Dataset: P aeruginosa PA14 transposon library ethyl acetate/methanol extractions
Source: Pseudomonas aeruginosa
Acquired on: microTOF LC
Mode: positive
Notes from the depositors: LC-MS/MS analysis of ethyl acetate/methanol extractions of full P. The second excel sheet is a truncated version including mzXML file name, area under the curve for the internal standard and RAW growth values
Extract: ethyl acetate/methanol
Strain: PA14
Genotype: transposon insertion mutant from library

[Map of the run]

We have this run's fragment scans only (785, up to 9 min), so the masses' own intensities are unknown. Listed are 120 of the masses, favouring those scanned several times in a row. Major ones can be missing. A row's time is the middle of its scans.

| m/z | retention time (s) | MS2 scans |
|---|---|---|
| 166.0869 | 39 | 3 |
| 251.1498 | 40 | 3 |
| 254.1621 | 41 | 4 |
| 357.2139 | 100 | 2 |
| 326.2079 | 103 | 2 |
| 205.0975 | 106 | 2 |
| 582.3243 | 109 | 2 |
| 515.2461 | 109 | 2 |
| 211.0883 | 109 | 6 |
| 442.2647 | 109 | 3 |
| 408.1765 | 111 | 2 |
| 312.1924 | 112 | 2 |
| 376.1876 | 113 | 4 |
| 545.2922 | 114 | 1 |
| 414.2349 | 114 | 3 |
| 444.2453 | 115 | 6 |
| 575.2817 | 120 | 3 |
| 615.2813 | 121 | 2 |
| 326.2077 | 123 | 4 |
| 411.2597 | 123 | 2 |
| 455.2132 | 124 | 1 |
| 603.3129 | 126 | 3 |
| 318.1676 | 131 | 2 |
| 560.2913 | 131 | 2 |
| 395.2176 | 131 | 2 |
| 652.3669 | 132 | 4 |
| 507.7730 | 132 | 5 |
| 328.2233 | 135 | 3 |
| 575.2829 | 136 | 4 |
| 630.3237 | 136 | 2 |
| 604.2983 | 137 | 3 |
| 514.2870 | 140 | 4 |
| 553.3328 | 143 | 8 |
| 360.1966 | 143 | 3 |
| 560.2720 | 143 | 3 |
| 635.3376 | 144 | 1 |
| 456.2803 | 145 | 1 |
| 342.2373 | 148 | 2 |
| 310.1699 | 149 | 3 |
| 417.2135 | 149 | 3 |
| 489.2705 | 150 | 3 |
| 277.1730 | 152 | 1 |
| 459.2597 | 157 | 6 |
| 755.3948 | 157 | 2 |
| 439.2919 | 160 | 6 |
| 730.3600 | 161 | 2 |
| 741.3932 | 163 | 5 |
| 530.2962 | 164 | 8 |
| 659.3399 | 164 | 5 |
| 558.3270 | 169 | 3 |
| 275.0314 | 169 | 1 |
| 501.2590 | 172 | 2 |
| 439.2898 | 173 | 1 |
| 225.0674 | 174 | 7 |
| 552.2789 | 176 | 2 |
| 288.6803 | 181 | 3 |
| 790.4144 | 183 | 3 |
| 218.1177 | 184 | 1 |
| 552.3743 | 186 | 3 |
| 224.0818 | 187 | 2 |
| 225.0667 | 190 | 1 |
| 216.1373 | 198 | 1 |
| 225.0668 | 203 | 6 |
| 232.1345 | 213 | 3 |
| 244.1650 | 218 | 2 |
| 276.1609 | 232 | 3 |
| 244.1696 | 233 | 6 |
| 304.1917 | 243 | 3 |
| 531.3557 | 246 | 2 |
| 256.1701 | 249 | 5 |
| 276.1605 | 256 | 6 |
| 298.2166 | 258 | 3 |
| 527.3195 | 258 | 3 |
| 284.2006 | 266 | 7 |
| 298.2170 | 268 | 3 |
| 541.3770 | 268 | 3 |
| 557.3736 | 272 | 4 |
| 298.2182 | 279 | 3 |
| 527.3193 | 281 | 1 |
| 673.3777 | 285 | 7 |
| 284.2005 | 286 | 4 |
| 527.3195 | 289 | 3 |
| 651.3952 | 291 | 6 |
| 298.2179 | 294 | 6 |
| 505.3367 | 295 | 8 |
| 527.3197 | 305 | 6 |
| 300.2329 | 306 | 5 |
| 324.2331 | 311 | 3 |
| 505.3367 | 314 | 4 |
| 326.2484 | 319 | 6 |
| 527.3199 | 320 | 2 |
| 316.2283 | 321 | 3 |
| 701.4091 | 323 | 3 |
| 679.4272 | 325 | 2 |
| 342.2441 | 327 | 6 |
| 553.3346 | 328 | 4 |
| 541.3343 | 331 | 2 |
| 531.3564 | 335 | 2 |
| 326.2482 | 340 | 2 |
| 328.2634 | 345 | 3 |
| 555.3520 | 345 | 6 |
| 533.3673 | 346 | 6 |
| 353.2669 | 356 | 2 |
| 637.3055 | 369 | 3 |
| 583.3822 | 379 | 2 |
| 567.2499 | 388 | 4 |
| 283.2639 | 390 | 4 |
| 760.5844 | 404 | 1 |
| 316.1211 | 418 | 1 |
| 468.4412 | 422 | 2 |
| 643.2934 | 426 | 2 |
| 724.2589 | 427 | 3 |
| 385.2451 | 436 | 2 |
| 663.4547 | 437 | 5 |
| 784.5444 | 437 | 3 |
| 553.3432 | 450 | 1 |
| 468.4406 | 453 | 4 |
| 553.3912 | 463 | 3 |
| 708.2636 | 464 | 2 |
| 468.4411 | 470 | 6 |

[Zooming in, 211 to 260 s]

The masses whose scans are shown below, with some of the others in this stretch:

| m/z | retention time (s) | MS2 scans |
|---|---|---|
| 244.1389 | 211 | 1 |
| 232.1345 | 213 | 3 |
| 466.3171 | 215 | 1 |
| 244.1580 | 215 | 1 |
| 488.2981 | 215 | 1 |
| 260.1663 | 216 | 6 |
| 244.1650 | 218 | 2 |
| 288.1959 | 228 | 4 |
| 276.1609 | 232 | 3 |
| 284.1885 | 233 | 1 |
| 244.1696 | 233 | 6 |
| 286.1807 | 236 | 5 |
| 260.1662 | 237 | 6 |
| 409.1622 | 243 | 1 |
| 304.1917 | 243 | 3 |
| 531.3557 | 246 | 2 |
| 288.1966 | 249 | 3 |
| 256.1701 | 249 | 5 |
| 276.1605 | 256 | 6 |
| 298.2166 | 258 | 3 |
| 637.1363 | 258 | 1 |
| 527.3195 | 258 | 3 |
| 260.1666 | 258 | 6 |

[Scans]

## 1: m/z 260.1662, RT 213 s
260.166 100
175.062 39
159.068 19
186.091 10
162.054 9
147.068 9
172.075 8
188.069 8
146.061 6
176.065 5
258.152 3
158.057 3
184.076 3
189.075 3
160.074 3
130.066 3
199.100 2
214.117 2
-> Likely calcium adduct ion: CaC15H26N+.

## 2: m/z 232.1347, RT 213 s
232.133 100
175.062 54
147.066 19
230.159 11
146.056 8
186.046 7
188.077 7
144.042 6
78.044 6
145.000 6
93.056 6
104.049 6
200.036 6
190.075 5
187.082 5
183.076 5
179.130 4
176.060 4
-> Ion C14H18NO2+, likely [M+H]+ of C14H17NO2; structure open. This scan alone may not settle the call.
Peak assignments:
- 232.133 C14H18NO2+ (precursor)
- 104.049 C7H6N+

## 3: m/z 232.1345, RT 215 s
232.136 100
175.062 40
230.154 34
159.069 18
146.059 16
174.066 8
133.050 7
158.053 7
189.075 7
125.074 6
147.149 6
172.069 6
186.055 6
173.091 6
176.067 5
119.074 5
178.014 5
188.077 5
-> Ion C14H18NO2+, likely [M+H]+ of C14H17NO2; structure open.

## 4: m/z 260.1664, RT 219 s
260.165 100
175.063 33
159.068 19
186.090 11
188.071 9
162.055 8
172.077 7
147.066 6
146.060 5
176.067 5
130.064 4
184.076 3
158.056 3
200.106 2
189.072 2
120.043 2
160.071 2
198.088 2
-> Likely calcium adduct ion: CaC15H26N+.

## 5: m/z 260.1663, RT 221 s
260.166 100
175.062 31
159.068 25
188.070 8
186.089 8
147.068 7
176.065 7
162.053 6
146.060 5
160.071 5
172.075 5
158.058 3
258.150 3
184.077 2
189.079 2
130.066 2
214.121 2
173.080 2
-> Likely calcium adduct ion: CaC15H26N+.

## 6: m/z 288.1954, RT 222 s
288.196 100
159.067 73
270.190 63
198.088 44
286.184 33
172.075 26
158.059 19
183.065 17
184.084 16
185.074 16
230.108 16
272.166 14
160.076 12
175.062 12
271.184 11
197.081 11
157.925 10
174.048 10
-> Composition C18H26NO2+; not identified further.

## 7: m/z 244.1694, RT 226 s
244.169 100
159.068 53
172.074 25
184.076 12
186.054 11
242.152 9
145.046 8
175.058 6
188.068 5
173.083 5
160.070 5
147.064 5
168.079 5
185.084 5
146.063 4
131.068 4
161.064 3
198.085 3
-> Likely HHQ, CCCCCCCc1cc(=O)c2ccccc2[nH]1 (C16H21NO, [M+H]+). Class: Quinolines and derivatives.
Peak assignments:
- 244.169 C16H22NO+ (precursor)
- 172.074 C11H10NO+ from *CCc1cc(=O)c2ccccc2[nH]1
Possible structures for C16H21NO [M+H]+ (probability):
- 0.83 HHQ, CCCCCCCc1cc(=O)c2ccccc2[nH]1
- 0.17 something else

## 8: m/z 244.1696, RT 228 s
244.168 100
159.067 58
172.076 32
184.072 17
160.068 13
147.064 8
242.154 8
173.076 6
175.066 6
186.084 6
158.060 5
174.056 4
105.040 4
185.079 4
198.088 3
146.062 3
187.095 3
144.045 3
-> Ion formula probably C16H22NO+. This scan alone may not settle the call.
Peak assignments:
- 244.168 C16H22NO+ (precursor)
- 172.076 C11H10NO+ (loss of C5H12)
- 158.060 C10H8NO+ (loss of C6H14)
- 146.062 C9H8NO+ (loss of C7H14)
- 144.045 C9H6NO+
Possible structures for C16H21NO [M+H]+ (probability):
- 0.11 HHQ, CCCCCCCc1cc(=O)c2ccccc2[nH]1
- 0.05 2-(5-methylhexyl)-1H-quinolin-4-one, CC(C)CCCCc1cc(=O)c2ccccc2[nH]1
- 0.84 something else

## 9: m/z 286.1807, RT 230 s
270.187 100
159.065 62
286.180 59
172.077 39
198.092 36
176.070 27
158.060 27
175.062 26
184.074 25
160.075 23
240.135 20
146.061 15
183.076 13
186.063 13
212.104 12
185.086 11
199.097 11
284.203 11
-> Ion formula probably C18H24NO2+. This scan alone may not settle the call.

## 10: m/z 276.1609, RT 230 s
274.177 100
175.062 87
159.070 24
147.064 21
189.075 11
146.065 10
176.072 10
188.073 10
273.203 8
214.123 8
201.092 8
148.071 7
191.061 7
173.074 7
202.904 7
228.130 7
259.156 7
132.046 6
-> Ion C16H22NO3+, likely [M+H]+ of C16H21NO3; structure open. Much of the strong signal is not assigned to this ion.

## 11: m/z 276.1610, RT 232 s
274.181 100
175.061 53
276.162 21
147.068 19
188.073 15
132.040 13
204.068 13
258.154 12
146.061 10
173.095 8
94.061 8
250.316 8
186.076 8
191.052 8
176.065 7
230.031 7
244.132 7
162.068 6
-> Ion formula probably C16H22NO3+. This scan alone may not settle the call.

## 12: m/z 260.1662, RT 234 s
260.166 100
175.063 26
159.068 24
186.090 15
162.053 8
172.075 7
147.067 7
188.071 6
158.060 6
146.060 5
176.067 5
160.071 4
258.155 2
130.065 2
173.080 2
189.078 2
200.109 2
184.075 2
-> Likely calcium adduct ion: CaC15H26N+.

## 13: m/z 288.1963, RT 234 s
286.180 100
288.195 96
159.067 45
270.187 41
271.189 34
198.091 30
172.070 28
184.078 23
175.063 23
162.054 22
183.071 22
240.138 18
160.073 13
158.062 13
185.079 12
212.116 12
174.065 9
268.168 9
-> Composition C18H26NO2+; not identified further.

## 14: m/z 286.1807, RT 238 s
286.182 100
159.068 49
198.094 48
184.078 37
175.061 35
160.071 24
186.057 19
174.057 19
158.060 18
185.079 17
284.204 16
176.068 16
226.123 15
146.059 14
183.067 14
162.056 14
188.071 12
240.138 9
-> [M+H]+ of C18H23NO2; best candidate, uncertain: 1-hydroxy-2-(non-1-en-1-yl)quinolin-4-one, CCCCCCCC=Cc1cc(=O)c2ccccc2n1O. Class: Quinolines and derivatives.
Peak assignments:
- 286.182 C18H24NO2+ (precursor)
- 240.138 C16H18NO+ (loss of C2H6O)
- 226.123 C15H16NO+ (loss of C3H8O)
- 198.094 C13H12NO+ (loss of C5H12O)
- 188.071 C11H10NO2+ (loss of C7H14)
- 186.057 C11H8NO2+
- 174.057 C10H8NO2+
- 162.056 C9H8NO2+
- 158.060 C10H8NO+
- 146.059 C9H8NO+
Possible structures for C18H23NO2 [M+H]+ (probability):
- 0.55 1-hydroxy-2-(non-1-en-1-yl)quinolin-4-one, CCCCCCCC=Cc1cc(=O)c2ccccc2n1O
- 0.17 CCCCCC=CCc1c(C)c(O)c2ccccc2[n+]1[O-]
- 0.28 something else

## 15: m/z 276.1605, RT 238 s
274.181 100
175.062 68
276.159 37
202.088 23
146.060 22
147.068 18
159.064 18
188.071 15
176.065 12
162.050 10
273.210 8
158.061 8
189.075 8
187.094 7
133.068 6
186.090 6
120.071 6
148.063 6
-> Ion formula probably C16H22NO3+. This scan alone may not settle the call.
Peak assignments:
- 276.159 C16H22NO3+ (precursor)
- 202.088 C12H12NO2+ (loss of C4H10O)
- 188.071 C11H10NO2+ (loss of C5H12O)
- 186.090 C12H12NO+ (loss of C4H10O2)
- 158.061 C10H8NO+
- 146.060 C9H8NO+
Possible structures (probability):
- 0.10 2-heptyl-1,3-dihydroxyquinolin-4-one, CCCCCCCc1c(O)c(=O)c2ccccc2n1O as [M+H]+
- 0.08 1-hydroxy-2-(7-hydroxyheptyl)quinolin-1-ium-4-ol, OCCCCCCCc1cc(O)c2ccccc2[n+]1O as [M+H]+
- 0.08 3-hydroxy-2-(7-hydroxyheptyl)-1H-quinolin-4-one, OCCCCCCCc1nc2ccccc2c(O)c1O as [M+H]+ (in silico)
- 0.74 something else

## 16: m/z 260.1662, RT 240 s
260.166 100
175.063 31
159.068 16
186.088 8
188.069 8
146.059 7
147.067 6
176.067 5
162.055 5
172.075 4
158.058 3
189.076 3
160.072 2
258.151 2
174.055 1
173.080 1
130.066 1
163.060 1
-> Likely calcium adduct ion: CaC15H26N+.

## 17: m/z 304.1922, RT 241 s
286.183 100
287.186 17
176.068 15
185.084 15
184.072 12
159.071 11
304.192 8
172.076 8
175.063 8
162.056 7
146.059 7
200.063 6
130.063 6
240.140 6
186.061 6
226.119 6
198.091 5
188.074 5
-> Ion formula probably C18H26NO3+.
Peak assignments:
- 304.192 C18H26NO3+ (precursor)
- 286.183 C18H24NO2+ (loss of H2O)
- 240.140 C16H18NO+
- 172.076 C11H10NO+
- 162.056 C9H8NO2+
- 146.059 C9H8NO+

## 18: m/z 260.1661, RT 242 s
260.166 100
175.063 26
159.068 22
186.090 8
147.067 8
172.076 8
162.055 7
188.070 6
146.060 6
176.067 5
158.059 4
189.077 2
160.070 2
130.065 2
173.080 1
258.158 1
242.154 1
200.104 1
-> Likely calcium adduct ion: CaC15H26N+.

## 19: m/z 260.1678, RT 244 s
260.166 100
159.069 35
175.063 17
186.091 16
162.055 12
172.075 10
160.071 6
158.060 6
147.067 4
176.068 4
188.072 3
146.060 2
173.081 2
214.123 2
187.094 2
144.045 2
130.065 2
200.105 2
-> Likely calcium adduct ion: CaC15H26N+.

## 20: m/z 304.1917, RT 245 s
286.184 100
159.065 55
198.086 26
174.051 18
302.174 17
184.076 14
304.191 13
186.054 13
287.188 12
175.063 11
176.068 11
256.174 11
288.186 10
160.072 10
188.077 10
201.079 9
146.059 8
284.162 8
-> Ion formula probably C18H26NO3+. This scan alone may not settle the call. Much of the strong signal is not assigned to this ion.

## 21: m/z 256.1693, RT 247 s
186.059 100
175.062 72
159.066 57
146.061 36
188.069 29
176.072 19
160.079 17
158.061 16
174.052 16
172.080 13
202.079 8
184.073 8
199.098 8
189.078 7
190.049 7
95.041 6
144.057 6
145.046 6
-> Ion formula probably C17H22NO+. This scan alone may not settle the call. Much of the strong signal is not assigned to this ion.

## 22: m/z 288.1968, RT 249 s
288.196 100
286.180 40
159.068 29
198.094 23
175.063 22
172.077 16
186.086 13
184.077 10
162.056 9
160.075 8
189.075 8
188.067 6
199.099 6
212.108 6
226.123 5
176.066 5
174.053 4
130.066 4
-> Composition C18H26NO2+; not identified further.

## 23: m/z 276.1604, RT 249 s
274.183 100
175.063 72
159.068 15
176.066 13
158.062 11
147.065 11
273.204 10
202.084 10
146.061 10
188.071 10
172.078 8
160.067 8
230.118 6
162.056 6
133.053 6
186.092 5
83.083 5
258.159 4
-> Ion formula probably C16H22NO3+. This scan alone may not settle the call. Much of the strong signal is not assigned to this ion.

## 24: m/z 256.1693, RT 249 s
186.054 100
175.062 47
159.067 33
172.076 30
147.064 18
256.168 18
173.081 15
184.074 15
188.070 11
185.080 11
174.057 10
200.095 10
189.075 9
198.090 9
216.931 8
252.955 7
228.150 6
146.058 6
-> Likely calcium adduct ion: CaC13H28O2+.

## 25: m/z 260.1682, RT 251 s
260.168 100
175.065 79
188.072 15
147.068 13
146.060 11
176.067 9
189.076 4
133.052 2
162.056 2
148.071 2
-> Ion C16H22NO2+, likely [M+H]+ of C16H21NO2; structure open.
Peak assignments:
- 260.168 C16H22NO2+ (precursor)
- 188.072 C11H10NO2+ (loss of C5H12)
- 146.060 C9H8NO+
Possible structures for C16H21NO2 [M+H]+ (probability):
- 0.25 2-heptyl-3-hydroxy-4(1H)-Quinolone, CCCCCCCc1nc2ccccc2c(O)c1O
- 0.75 something else

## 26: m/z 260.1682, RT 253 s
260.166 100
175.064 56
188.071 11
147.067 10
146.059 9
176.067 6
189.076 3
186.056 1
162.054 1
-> Ion C16H22NO2+, likely [M+H]+ of C16H21NO2; structure open.
Peak assignments:
- 260.166 C16H22NO2+ (precursor)
- 188.071 C11H10NO2+ (loss of C5H12)
- 146.059 C9H8NO+
Possible structures for C16H21NO2 [M+H]+ (probability):
- 0.25 2-heptyl-3-hydroxy-4(1H)-Quinolone, CCCCCCCc1nc2ccccc2c(O)c1O
- 0.75 something else

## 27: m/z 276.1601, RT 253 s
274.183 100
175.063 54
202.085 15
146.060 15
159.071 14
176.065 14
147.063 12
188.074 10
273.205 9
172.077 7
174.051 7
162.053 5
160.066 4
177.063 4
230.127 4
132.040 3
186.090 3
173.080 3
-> Composition C16H22NO3+; not identified further. This scan alone may not settle the call. Much of the strong signal is not assigned to this ion.

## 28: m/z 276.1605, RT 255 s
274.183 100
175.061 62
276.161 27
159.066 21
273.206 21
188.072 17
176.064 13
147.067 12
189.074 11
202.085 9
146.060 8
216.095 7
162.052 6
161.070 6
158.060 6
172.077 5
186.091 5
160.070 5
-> Ion C16H22NO3+, likely [M+H]+ of C16H21NO3; structure open. Much of the strong signal is not assigned to this ion.

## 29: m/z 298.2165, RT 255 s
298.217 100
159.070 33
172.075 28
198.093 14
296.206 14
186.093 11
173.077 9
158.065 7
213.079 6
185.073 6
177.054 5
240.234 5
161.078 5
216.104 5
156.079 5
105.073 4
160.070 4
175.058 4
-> Ion C20H28NO+, likely [M+H]+ of C20H27NO; structure open. Class: Quinolines and derivatives.
Peak assignments:
- 298.217 C20H28NO+ (precursor)
- 198.093 C13H12NO+
- 186.093 C12H12NO+
- 172.075 C11H10NO+
- 156.079 C11H10N+
Possible structures for C20H27NO [M+H]+ (probability):
- 0.30 2-[(Z)-undec-4-enyl]-1H-quinolin-4-one, CCCCCCC=CCCCc1cc(=O)c2ccccc2[nH]1
- 0.70 something else

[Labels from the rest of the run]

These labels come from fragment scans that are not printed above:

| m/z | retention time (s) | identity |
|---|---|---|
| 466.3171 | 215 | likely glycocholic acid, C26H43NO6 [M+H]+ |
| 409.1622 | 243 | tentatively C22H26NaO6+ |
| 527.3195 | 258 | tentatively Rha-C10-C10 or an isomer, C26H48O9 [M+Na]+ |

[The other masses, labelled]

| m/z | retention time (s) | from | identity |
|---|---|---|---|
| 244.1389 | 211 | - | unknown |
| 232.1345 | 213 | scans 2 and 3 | probably C14H17NO2 [M+H]+ |
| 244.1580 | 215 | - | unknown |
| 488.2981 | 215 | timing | probably [M+Na]+ of the molecule that gives 466.3171 (likely glycocholic acid) |
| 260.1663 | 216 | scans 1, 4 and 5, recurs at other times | probably a calcium adduct ion (perhaps background, or a peak's tail) |
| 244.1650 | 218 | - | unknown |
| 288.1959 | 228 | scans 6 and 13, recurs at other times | probably C18H26NO2+ (perhaps background, or a peak's tail) |
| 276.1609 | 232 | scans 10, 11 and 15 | probably C16H21NO3 [M+H]+ (the spectrum may be mixed) |
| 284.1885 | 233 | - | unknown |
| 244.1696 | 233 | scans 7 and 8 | likely HHQ, C16H21NO [M+H]+ |
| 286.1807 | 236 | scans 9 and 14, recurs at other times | tentatively 1-hydroxy-2-(non-1-en-1-yl)quinolin-4-one, C18H23NO2 [M+H]+ (perhaps background, or a peak's tail) |
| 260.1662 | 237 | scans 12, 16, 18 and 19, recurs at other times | probably a calcium adduct ion (perhaps background, or a peak's tail) |
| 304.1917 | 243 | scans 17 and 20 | tentatively C18H26NO3+ |
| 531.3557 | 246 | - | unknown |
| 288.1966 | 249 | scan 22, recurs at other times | probably C18H26NO2+ (perhaps background, or a peak's tail) |
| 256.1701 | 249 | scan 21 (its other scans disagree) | tentatively C17H22NO+ (the spectrum may be mixed) |
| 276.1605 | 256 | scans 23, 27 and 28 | probably C16H21NO3 [M+H]+ (the spectrum may be mixed) |
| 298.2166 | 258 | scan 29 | probably C20H27NO [M+H]+ |
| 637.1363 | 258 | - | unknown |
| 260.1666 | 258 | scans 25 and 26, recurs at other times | probably C16H21NO2 [M+H]+ (perhaps background, or a peak's tail) |

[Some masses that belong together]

- At 215 s, 2 masses probably come from one molecule, likely glycocholic acid (C26H43NO6): 466.3171 [M+H]+ and 488.2981 [M+Na]+.